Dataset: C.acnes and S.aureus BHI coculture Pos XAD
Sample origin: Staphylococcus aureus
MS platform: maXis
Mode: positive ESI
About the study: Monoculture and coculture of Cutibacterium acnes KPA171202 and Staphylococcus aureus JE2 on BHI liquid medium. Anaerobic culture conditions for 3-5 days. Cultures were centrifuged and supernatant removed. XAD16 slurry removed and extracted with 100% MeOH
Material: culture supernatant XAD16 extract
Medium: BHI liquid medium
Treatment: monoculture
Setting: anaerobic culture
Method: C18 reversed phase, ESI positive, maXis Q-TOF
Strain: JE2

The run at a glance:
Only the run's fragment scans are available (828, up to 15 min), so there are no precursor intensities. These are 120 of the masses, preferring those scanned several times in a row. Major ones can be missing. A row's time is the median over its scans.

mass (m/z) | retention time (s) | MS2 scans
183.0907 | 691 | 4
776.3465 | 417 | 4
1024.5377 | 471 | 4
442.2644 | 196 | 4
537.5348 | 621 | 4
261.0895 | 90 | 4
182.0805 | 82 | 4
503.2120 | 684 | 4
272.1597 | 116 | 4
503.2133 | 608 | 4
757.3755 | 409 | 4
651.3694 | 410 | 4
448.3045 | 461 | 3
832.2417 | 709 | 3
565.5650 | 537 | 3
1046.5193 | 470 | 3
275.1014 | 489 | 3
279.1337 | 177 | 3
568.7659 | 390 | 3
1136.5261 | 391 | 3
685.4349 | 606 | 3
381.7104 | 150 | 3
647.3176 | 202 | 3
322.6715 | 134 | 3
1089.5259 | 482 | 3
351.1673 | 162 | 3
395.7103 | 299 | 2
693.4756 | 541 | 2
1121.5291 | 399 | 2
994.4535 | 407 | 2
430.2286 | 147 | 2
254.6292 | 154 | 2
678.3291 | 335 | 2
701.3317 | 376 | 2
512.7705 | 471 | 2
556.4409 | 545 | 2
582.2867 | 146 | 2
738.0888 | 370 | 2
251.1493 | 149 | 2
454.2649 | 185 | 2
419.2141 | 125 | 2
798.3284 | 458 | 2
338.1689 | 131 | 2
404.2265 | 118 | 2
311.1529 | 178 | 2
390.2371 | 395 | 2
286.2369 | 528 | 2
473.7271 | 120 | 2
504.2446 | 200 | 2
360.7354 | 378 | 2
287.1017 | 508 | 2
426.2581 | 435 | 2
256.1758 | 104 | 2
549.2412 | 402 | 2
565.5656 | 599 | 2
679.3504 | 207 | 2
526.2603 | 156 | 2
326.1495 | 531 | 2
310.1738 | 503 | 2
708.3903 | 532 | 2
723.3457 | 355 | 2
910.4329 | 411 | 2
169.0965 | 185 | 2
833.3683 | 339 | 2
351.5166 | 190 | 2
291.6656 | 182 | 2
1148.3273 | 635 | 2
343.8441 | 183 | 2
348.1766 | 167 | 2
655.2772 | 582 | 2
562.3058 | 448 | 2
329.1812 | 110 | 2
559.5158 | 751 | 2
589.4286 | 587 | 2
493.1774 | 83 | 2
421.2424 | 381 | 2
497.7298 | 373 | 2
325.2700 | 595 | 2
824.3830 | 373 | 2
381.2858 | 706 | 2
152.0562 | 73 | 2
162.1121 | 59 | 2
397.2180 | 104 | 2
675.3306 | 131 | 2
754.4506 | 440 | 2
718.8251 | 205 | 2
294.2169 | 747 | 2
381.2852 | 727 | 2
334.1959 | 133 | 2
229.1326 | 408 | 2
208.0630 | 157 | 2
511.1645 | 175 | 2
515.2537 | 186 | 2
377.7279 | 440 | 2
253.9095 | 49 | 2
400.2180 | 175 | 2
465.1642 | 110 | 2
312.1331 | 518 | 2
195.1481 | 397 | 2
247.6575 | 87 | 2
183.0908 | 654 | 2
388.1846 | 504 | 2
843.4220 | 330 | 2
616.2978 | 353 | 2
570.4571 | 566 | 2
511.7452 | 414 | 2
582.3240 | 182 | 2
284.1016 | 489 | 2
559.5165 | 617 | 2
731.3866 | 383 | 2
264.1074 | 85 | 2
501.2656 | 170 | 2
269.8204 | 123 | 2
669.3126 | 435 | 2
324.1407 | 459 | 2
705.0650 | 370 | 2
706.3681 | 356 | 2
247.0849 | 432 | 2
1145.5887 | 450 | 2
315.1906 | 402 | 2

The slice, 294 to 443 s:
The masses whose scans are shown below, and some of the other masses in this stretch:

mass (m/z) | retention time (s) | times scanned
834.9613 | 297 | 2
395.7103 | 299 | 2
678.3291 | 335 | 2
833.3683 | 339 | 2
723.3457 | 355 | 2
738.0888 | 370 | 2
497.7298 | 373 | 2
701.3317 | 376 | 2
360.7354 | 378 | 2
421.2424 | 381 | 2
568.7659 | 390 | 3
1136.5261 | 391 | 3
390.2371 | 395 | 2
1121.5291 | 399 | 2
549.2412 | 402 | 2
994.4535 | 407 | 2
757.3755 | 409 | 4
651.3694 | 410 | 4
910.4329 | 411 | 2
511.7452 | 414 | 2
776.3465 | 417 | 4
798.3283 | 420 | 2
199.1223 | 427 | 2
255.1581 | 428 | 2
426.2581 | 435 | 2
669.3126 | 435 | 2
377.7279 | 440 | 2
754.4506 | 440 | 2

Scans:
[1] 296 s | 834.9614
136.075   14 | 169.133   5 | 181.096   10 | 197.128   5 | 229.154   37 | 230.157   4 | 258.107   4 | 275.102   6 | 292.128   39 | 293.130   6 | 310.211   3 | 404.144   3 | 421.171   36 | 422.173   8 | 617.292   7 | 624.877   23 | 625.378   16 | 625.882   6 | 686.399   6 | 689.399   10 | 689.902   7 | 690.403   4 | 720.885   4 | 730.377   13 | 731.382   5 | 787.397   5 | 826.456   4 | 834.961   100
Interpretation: Small ions: 169.133 C9H17N2O+, 136.075 C8H10NO+. Possible markers: 136.075 (tyrosine immonium).

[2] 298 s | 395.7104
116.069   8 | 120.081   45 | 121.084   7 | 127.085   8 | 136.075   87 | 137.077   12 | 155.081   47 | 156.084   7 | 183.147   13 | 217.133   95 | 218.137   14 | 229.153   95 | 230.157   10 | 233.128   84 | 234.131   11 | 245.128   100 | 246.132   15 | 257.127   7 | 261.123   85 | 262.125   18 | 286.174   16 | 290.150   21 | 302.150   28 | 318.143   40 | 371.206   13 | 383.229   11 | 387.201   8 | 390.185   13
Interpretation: Small ions: 155.081 C7H11N2O2+, 120.081 C8H10N+, 116.069 C5H10NO2+. Possible markers: 120.081 (phenylalanine immonium).

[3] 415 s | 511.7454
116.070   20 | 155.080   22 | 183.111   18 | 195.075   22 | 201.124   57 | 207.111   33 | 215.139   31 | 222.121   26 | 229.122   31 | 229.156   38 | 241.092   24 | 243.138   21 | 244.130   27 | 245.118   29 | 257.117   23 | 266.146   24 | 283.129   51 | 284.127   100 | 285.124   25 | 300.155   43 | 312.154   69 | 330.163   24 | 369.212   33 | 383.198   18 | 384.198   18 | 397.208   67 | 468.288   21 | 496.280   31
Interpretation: Small ions: 116.070 C5H10NO2+.

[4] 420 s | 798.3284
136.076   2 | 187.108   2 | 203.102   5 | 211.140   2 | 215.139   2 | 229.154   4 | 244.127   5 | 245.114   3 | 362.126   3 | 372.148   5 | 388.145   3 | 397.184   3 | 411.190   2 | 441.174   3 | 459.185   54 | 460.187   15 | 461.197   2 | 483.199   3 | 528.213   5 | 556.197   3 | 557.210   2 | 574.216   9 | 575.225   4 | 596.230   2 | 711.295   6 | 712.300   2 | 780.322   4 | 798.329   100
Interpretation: Tentative composition C35H49N7NaO13+. Another ion of the same compound would help confirm this.

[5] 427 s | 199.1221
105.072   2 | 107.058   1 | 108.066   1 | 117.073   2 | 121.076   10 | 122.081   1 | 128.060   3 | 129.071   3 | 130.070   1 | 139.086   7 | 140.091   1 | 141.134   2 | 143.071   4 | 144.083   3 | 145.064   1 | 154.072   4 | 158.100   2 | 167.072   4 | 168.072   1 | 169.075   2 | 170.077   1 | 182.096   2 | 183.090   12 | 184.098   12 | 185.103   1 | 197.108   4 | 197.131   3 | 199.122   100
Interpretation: Composition C13H15N2+; not identified further. A better scan would help confirm this.

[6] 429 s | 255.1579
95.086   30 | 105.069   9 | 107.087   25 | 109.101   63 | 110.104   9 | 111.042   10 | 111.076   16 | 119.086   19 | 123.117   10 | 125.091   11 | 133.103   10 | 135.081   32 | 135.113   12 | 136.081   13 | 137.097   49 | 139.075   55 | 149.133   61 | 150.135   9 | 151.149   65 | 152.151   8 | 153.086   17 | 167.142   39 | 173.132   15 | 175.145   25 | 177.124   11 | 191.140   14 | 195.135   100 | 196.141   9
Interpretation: Tentative composition C14H23O4+. A better scan would help confirm this.

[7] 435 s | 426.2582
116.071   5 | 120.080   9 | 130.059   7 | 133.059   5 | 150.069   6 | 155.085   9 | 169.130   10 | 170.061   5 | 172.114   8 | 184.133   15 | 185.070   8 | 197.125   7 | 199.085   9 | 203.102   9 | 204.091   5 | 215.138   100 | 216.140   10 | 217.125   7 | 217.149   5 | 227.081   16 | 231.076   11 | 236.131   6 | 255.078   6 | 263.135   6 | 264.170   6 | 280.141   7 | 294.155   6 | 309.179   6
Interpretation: Tentative composition C21H36N3O6+. A better scan would help confirm this.
Peak formulas, by exact mass: m/z 116.071 C5H10NO2+ | m/z 120.080 C8H10N+ | m/z 133.059 C4H9N2O3+ | m/z 155.085 C12H11+ | m/z 184.133 C10H18NO2+ | m/z 185.070 C11H9N2O+ | m/z 199.085 C12H11N2O+ | m/z 203.102 C8H15N2O4+ | m/z 215.138 C10H19N2O3+ | m/z 227.081 C13H11N2O2+ | m/z 231.076 C12H11N2O3+ | m/z 264.170 C14H22N3O2+ | m/z 309.179 C16H25N2O4+

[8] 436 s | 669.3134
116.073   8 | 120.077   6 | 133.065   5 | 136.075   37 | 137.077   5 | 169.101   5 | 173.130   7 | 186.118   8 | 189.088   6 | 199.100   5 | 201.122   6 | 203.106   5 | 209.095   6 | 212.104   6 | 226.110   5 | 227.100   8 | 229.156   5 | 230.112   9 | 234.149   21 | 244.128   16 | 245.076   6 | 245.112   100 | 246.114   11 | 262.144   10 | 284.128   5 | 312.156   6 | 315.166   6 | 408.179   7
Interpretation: Tentative composition C39H45N2O8+. A better scan would help confirm this.
Peak formulas, by exact mass: m/z 133.065 C9H9O+ | m/z 136.075 C8H10NO+ | m/z 169.101 C13H13+ | m/z 201.122 C9H17N2O3+ | m/z 203.106 C13H15O2+ | m/z 209.095 C15H13O+ | m/z 234.149 C14H20NO2+ | m/z 245.076 C9H13N2O6+ | m/z 245.112 C10H17N2O5+ | m/z 262.144 C15H20NO3+ | m/z 284.128 C17H18NO3+ | m/z 312.156 C19H22NO3+ | m/z 408.179 C24H26NO5+

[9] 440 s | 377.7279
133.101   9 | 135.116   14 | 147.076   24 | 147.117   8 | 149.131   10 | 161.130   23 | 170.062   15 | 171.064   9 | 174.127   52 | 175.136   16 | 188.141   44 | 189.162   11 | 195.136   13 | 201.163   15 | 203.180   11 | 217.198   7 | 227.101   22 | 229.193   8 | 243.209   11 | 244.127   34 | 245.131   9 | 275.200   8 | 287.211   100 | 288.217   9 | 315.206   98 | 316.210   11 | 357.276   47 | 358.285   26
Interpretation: Small ions: 174.127 C12H16N+, 149.131 C11H17+, 147.076 C5H11N2O3+, 135.116 C10H15+, 133.101 C10H13+.

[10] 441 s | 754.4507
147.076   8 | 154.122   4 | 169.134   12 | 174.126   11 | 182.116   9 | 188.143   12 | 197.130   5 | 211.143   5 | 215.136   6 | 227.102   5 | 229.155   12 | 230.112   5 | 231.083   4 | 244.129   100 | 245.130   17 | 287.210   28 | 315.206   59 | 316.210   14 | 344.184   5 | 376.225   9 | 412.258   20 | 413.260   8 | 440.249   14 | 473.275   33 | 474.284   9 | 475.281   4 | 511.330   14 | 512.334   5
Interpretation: Small ions: 169.134 C9H17N2O+, 147.076 C5H11N2O3+.

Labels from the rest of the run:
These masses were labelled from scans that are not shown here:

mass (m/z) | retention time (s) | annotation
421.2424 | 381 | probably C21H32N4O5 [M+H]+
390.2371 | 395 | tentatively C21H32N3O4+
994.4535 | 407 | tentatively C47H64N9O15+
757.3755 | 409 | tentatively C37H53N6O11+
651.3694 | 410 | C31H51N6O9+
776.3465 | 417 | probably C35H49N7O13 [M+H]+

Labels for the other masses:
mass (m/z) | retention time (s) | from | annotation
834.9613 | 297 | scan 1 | unknown
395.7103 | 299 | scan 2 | unknown
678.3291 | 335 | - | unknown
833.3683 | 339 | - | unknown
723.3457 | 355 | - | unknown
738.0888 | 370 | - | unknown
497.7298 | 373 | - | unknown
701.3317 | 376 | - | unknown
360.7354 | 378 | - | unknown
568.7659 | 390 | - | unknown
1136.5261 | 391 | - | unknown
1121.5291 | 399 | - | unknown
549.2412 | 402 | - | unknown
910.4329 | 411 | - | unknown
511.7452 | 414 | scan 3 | unknown
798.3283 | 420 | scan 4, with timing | probably [M+Na]+ of the molecule that gives 776.3465 (C35H49N7O13)
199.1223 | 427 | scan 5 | probably C13H15N2+
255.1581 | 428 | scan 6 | tentatively C14H23O4+
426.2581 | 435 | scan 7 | tentatively C21H36N3O6+
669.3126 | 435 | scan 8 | tentatively C39H45N2O8+
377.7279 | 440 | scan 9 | unknown
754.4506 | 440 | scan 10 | unknown

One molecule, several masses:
- At 417 s, 2 masses probably come from one molecule, C35H49N7O13: 776.3465 [M+H]+ and 798.3283 [M+Na]+.